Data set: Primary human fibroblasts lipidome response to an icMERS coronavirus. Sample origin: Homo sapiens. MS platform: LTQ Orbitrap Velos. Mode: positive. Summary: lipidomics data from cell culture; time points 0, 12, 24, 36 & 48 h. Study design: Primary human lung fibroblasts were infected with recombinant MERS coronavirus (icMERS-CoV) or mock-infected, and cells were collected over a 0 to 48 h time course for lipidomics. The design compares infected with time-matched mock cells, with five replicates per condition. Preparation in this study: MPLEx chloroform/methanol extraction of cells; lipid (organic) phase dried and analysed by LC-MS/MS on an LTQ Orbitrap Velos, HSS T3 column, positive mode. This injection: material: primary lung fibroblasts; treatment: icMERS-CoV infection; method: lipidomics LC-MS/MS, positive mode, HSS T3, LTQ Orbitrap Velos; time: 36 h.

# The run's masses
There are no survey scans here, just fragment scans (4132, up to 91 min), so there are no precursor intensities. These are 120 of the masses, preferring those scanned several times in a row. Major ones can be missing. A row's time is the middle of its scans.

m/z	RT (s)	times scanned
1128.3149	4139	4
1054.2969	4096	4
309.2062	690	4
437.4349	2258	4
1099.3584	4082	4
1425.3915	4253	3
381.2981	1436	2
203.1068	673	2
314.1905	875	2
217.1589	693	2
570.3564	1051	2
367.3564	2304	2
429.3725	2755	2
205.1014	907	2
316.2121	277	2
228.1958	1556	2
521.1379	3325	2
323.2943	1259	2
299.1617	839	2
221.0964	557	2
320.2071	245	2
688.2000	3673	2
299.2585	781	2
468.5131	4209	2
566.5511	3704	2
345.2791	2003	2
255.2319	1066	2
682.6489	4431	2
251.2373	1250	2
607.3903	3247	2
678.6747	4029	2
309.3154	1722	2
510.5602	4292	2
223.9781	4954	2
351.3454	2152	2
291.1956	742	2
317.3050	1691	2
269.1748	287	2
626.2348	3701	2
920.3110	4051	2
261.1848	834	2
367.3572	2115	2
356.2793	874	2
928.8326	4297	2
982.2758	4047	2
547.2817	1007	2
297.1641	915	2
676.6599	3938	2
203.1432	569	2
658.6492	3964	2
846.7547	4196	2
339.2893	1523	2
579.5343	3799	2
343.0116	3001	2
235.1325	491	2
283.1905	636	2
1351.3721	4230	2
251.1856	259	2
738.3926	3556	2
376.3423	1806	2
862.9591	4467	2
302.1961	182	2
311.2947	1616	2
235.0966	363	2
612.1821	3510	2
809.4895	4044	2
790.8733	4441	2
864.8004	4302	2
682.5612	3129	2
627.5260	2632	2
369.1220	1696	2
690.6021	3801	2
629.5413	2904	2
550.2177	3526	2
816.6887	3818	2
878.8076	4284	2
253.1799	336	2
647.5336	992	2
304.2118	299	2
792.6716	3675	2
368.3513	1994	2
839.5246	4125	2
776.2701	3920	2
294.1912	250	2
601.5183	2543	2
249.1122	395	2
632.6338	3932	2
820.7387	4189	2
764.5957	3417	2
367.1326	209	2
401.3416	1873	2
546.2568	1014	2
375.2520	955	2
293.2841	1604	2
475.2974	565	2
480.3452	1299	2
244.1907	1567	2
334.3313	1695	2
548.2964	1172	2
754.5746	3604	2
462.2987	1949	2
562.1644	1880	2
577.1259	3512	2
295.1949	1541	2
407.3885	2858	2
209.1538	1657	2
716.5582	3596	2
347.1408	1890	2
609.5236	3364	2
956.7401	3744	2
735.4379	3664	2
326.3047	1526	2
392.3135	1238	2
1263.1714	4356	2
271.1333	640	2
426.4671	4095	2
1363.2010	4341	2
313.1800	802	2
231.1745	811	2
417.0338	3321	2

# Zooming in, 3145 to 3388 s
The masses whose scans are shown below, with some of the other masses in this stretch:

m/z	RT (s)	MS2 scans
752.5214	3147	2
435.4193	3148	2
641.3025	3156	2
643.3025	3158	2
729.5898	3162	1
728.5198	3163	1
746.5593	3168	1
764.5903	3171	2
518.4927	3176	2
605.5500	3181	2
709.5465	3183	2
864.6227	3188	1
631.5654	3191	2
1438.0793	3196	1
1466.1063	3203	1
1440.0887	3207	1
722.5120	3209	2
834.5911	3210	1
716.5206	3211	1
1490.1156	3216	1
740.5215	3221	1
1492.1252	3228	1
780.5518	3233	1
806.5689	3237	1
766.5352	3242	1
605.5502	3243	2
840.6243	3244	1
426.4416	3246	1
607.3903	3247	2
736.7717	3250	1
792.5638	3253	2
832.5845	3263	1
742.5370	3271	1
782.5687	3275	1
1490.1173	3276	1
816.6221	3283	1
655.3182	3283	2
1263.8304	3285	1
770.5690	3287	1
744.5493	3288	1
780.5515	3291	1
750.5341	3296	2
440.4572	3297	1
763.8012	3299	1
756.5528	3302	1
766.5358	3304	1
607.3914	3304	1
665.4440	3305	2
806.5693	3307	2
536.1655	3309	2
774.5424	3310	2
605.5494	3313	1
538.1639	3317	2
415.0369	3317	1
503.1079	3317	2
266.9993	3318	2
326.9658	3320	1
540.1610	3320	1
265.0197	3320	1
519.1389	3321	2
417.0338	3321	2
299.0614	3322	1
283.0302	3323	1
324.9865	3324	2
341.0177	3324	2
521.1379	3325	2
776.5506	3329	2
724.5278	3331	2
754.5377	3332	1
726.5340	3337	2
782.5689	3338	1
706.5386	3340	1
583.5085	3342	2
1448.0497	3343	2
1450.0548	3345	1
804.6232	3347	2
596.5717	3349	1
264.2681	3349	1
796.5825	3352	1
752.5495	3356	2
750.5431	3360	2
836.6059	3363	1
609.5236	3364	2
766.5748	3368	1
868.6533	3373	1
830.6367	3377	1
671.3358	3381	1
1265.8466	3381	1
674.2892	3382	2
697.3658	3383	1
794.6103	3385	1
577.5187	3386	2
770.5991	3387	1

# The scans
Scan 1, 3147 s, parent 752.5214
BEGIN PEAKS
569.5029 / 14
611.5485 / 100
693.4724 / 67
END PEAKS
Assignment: Ion formula probably C42H75NO8P+.

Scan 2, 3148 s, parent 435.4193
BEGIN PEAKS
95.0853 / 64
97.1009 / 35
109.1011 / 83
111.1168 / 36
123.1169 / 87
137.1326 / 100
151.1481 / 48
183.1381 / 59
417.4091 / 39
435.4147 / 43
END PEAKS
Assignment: Composition C29H55O2+; not identified further. Estimated probability 0.93.
Assigned peaks: 435.4147 = precursor | 417.4091 = C29H53O+ (loss of H2O) | 183.1381 = C11H19O2+ | 151.1481 = C11H19+ | 137.1326 = C10H17+ | 123.1169 = C9H15+ | 111.1168 = C8H15+ | 109.1011 = C8H13+ | 97.1009 = C7H13+ | 95.0853 = C7H11+

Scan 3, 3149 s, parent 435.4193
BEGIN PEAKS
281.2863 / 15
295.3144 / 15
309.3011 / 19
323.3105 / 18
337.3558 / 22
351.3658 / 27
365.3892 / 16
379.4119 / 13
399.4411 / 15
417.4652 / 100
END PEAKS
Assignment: Composition C29H55O2+; not identified further. This scan alone may not settle the call. Some main peaks are unassigned, so the spectrum may be mixed.

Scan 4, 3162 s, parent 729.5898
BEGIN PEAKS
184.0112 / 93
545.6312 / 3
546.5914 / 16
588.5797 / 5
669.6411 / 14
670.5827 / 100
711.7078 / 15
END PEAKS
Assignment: Ion formula probably C41H82N2O6P+.

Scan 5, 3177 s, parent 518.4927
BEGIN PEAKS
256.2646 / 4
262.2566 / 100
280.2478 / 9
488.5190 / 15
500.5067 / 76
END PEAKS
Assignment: Ion formula probably C34H64NO2+. Some main peaks are unassigned, so the spectrum may be mixed.

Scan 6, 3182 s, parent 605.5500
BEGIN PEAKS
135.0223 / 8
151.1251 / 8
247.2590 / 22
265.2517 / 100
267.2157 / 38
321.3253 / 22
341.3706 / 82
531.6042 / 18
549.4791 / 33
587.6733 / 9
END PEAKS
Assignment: Ion formula probably C39H73O4+.

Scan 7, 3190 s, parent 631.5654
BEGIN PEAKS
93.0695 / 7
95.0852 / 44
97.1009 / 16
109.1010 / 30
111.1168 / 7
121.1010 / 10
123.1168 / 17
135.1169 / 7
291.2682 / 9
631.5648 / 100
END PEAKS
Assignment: Ion C41H75O4+, likely [M+H-H2O]+ of C41H76O5; structure open. Estimated probability 0.88.
Assigned peaks: 631.5648 = precursor | 291.2682 = C20H35O+ | 135.1169 = C10H15+ | 123.1168 = C9H15+ | 121.1010 = C9H13+ | 111.1168 = C8H15+ | 109.1010 = C8H13+ | 97.1009 = C7H13+ | 95.0852 = C7H11+ | 93.0695 = C7H9+

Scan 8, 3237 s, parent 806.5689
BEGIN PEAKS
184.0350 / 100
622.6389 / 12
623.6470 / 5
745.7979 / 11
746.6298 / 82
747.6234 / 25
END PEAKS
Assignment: Ion formula probably C46H81NO8P+. This scan alone may not settle the call. Some main peaks are unassigned, so the spectrum may be mixed.

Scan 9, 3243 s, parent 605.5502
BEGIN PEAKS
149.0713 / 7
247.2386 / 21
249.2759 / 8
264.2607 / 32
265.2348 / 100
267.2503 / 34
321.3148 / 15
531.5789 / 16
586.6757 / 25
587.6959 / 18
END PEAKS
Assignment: Ion formula probably C39H73O4+. Some main peaks are unassigned, so the spectrum may be mixed.

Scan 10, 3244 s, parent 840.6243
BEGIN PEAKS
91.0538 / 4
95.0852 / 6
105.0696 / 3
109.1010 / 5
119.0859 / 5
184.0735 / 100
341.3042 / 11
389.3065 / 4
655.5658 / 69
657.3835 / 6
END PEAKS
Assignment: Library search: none. Formula: undetermined. Fragments with one fitting formula: 109.1010 C8H13+, 95.0852 C7H11+.

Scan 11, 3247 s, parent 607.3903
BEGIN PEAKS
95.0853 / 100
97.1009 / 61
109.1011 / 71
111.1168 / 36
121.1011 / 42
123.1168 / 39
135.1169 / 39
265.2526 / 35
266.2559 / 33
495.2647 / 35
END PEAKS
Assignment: Ion C38H56O4P+, likely [M+H]+ of C38H55O4P; structure open. This scan alone may not settle the call. Estimated probability 0.73.
Structure candidates for C38H55O4P [M+H]+, most likely first: CC(C)(C)c1ccc(OP(=O)(Oc2ccc(C(C)(C)C)cc2C(C)(C)C)Oc2ccc(C(C)(C)C)cc2C(C)(C)C)cc1 (in silico) (11%) | (2-tert-butylphenyl) bis(2,4-ditert-butylphenyl) phosphate, CC(C)(C)c1ccc(OP(=O)(Oc2ccccc2C(C)(C)C)Oc2ccc(C(C)(C)C)cc2C(C)(C)C)c(C(C)(C)C)c1 (3%) | other (86%)
Assigned peaks: 495.2647 = C30H40O4P+ | 265.2526 = C18H33O+ | 135.1169 = C10H15+ | 123.1168 = C9H15+ | 121.1011 = C9H13+ | 111.1168 = C8H15+ | 109.1011 = C8H13+ | 97.1009 = C7H13+ | 95.0853 = C7H11+

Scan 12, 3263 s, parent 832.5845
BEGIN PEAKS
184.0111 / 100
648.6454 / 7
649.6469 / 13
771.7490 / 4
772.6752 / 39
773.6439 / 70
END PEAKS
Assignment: Ion formula probably C48H83NO8P+. This scan alone may not settle the call. Some main peaks are unassigned, so the spectrum may be mixed.

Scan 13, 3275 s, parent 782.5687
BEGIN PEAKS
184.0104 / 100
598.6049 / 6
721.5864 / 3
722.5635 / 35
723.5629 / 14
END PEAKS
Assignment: Ion formula probably C44H81NO8P+. This scan alone may not settle the call.

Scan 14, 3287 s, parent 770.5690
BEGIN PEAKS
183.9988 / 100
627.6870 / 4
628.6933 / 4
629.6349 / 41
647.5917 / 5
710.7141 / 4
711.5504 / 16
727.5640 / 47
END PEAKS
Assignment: Composition C43H81NO8P+; not identified further. This scan alone may not settle the call.

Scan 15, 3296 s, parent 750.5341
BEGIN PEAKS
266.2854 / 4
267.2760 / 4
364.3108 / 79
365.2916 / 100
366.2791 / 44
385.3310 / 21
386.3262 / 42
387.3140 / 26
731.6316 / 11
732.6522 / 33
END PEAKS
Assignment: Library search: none. Formula candidates: C39H76NO12+ 0.21.

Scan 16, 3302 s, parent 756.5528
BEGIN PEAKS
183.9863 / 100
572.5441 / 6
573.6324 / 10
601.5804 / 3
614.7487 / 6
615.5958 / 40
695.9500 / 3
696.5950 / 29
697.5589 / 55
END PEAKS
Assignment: Ion formula probably C42H79NO8P+. This scan alone may not settle the call.

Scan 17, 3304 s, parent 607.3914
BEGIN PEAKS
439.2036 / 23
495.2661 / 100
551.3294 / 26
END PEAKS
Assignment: Ion C38H56O4P+, likely [M+H]+ of C38H55O4P; structure open. Estimated probability 0.88.
Structure candidates for C38H55O4P [M+H]+, most likely first: CC(C)(C)c1ccc(OP(=O)(Oc2ccc(C(C)(C)C)cc2C(C)(C)C)Oc2ccc(C(C)(C)C)cc2C(C)(C)C)cc1 (in silico) (16%) | (2-tert-butylphenyl) bis(2,4-ditert-butylphenyl) phosphate, CC(C)(C)c1ccc(OP(=O)(Oc2ccccc2C(C)(C)C)Oc2ccc(C(C)(C)C)cc2C(C)(C)C)c(C(C)(C)C)c1 (4%) | other (80%)
Assigned peaks: 551.3294 = C34H48O4P+ (loss of C4H8) | 495.2661 = C30H40O4P+ | 439.2036 = C26H32O4P+

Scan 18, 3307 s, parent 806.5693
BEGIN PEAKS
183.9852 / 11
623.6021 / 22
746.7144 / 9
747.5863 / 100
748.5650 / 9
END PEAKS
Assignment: Ion formula probably C46H81NO8P+. Some main peaks are unassigned, so the spectrum may be mixed.

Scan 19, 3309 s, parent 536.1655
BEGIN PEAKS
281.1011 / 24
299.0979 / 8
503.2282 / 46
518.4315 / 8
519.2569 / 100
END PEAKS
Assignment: Reads as siloxane background ion. This scan alone may not settle the call. Estimated probability 0.93.

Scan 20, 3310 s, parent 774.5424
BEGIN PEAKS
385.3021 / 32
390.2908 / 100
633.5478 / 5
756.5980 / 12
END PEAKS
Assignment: Composition C45H77NO7P+; not identified further. This scan alone may not settle the call. Estimated probability 0.97.

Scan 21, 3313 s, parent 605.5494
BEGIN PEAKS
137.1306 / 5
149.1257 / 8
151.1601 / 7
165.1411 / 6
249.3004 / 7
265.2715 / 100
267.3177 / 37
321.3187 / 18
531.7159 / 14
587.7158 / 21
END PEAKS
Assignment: Composition C39H73O4+; not identified further. This scan alone may not settle the call. Some main peaks are unassigned, so the spectrum may be mixed.

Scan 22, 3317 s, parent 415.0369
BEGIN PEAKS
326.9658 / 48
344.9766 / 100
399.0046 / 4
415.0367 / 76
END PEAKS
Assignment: Reads as inorganic or metal-containing ion. Estimated probability 0.80.

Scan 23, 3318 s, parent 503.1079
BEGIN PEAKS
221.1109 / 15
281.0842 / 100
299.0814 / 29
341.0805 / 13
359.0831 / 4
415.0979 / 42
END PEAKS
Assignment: Reads as siloxane background ion. This scan alone may not settle the call. Estimated probability 0.93.

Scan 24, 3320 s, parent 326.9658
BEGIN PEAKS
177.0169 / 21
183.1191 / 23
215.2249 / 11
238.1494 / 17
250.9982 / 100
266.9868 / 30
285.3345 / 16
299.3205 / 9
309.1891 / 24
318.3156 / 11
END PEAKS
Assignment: Reads as inorganic or metal-containing ion. This scan alone may not settle the call. Estimated probability 0.78.

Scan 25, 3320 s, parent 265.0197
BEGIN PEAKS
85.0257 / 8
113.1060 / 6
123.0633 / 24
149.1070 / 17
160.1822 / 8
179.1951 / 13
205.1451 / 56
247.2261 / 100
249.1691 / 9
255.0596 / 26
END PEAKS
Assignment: Reads as inorganic or metal-containing ion. This scan alone may not settle the call. Estimated probability 0.78.

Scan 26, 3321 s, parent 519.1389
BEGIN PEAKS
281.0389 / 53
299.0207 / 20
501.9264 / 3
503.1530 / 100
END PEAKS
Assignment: Reads as siloxane background ion. This scan alone may not settle the call. Estimated probability 0.93.

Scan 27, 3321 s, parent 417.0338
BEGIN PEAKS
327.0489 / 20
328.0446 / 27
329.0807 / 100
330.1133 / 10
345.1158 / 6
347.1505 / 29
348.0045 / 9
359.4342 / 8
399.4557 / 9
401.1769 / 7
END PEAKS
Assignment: Reads as inorganic or metal-containing ion. This scan alone may not settle the call. Estimated probability 0.78.

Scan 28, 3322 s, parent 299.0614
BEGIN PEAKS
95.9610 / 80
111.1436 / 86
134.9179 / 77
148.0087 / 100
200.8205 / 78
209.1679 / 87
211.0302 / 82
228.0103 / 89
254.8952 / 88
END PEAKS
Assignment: Ion formula probably C12H16N2O3PS+. This scan alone may not settle the call.

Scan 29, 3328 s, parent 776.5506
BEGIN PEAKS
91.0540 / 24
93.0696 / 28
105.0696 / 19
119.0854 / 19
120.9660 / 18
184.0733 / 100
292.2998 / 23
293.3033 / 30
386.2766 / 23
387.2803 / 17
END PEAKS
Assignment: Ion formula probably C45H77NO7P+. What was isolated is the M+2 isotope of that ion. Estimated probability 0.59.

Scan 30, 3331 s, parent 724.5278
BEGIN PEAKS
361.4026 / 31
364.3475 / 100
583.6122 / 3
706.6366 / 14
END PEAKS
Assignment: Composition C41H75NO7P+; not identified further. This scan alone may not settle the call. Some main peaks are unassigned, so the spectrum may be mixed.

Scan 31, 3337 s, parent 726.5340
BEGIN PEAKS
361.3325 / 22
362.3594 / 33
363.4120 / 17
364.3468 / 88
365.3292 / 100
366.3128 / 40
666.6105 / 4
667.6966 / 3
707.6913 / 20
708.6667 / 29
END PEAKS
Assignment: Ion formula probably C41H75NO7P+. What was isolated is the M+2 isotope of that ion.

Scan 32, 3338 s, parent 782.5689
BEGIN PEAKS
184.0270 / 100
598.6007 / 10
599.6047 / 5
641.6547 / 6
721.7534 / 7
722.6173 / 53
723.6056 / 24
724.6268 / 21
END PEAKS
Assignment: Composition C44H81NO8P+; not identified further. This scan alone may not settle the call.

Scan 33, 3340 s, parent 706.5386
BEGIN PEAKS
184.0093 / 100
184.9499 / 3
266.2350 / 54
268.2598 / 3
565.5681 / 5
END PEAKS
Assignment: Ion formula probably C38H77NO8P+. This scan alone may not settle the call.

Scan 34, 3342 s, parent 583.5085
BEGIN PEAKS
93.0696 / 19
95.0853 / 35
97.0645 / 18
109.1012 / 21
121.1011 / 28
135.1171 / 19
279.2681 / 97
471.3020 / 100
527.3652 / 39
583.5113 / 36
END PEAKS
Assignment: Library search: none. Formula: undetermined. Fragments with one fitting formula: 135.1171 C10H15+, 121.1011 C9H13+, 109.1012 C8H13+, 95.0853 C7H11+, 93.0696 C7H9+.

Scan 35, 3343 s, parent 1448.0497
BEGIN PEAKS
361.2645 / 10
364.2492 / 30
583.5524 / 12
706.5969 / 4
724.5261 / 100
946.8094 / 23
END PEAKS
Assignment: Composition C82H149N2O14P2+; not identified further. Another ion of the same compound would help confirm this. Some main peaks are unassigned, so the spectrum may be mixed.

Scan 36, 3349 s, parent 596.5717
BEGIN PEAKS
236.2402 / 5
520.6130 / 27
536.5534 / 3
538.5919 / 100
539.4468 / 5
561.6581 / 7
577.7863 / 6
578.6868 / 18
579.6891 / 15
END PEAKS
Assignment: Reads as inorganic or metal-containing ion. Estimated probability 0.65.

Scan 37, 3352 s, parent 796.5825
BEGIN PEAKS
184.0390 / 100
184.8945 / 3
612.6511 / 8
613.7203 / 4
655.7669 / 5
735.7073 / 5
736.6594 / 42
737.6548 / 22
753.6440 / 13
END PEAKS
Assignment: Ion formula probably C45H83NO8P+.
Assigned peaks: 184.0390 = C11H6NO2+

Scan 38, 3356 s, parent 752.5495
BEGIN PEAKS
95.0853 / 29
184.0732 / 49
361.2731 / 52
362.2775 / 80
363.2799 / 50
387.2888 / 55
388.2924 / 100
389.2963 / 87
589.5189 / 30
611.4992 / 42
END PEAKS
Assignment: Ion formula probably C43H77NO7P+. What was isolated is the M+2 isotope of that ion. Estimated probability 0.61.

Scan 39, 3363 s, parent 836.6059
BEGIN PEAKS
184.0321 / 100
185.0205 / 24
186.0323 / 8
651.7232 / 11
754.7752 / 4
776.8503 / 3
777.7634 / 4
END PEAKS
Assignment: Ion formula probably C48H85NO8P+. What was isolated is the M+2 isotope of that ion.

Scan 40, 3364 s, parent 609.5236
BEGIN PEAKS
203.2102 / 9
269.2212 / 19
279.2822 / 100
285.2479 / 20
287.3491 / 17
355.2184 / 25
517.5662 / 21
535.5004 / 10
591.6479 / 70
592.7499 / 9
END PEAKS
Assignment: Ion formula probably C41H69O3+. Some main peaks are unassigned, so the spectrum may be mixed.

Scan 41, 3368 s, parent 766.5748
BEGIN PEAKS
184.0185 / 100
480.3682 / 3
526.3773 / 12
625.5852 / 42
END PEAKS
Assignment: Ion formula probably C44H81NO7P+. This scan alone may not settle the call. Some main peaks are unassigned, so the spectrum may be mixed.

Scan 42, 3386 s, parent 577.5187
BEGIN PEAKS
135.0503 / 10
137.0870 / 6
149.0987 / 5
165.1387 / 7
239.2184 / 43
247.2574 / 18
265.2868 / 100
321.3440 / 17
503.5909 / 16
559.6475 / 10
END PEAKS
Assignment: Composition C37H69O4+; not identified further. This scan alone may not settle the call.

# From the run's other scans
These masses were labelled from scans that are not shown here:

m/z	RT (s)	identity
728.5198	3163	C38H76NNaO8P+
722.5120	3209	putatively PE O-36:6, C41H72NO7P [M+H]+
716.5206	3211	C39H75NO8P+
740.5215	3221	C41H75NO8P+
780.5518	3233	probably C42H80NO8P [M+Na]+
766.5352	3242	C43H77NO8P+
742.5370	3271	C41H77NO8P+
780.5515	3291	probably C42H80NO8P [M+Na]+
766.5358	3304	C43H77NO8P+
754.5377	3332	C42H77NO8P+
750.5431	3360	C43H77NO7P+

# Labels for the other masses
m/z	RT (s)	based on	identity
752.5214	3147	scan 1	tentatively C42H75NO8P+
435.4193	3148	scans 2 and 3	C29H55O2+
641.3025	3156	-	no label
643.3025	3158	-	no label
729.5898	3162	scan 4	tentatively C41H82N2O6P+
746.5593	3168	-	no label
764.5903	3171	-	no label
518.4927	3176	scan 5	tentatively C34H64NO2+ (the spectrum may be mixed)
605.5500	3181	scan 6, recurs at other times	tentatively C39H73O4+ (perhaps background, or a peak's tail)
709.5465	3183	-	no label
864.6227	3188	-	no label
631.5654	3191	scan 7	probably C41H76O5 [M+H-H2O]+
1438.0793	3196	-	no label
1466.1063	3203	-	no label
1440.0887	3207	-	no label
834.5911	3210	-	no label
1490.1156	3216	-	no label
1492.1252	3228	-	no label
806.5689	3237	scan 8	tentatively C46H81NO8P+ (the spectrum may be mixed)
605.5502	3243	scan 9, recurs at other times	tentatively C39H73O4+ (the spectrum may be mixed) (perhaps background, or a peak's tail)
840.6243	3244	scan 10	no label
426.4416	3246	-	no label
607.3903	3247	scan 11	probably C38H55O4P [M+H]+
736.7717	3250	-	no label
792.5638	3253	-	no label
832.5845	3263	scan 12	tentatively C48H83NO8P+ (the spectrum may be mixed)
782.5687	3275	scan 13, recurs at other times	tentatively C44H81NO8P+ (perhaps background, or a peak's tail)
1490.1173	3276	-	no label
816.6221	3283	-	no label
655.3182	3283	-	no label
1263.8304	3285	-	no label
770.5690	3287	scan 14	probably C43H81NO8P+
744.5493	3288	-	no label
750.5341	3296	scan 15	no label
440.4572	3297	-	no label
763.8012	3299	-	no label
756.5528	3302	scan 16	tentatively C42H79NO8P+
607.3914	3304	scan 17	probably C38H55O4P [M+H]+
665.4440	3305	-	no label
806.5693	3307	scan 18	tentatively C46H81NO8P+ (the spectrum may be mixed)
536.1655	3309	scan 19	probably a siloxane background ion
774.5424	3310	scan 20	probably C45H77NO7P+
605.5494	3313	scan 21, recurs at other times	probably C39H73O4+ (the spectrum may be mixed) (perhaps background, or a peak's tail)
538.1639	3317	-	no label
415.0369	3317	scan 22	probably an inorganic or metal-containing ion
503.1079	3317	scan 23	probably a siloxane background ion
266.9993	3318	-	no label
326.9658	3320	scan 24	probably an inorganic or metal-containing ion
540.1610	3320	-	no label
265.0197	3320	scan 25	probably an inorganic or metal-containing ion
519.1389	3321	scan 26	probably a siloxane background ion
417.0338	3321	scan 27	probably an inorganic or metal-containing ion
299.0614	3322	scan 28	tentatively C12H16N2O3PS+
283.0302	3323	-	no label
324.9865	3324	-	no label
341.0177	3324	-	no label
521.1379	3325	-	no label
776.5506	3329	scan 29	perhaps an isotope peak of C45H77NO7P+
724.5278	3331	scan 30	probably C41H75NO7P+ (the spectrum may be mixed)
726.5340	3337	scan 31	perhaps an isotope peak of C41H75NO7P+
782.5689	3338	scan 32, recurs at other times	probably C44H81NO8P+ (perhaps background, or a peak's tail)
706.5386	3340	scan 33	tentatively C38H77NO8P+
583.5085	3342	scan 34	no label
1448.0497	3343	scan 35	probably C82H149N2O14P2+ (the spectrum may be mixed)
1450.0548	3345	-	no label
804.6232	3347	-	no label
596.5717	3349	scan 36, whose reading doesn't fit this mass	no label
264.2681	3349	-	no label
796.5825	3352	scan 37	tentatively C45H83NO8P+
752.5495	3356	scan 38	perhaps an isotope peak of C43H77NO7P+
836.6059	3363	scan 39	perhaps an isotope peak of C48H85NO8P+
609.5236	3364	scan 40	tentatively C41H69O3+ (the spectrum may be mixed)
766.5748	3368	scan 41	tentatively C44H81NO7P+ (the spectrum may be mixed)
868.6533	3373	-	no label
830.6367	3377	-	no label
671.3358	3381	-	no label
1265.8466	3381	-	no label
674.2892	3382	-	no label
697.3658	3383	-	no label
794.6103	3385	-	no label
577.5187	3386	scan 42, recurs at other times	probably C37H69O4+ (perhaps background, or a peak's tail)
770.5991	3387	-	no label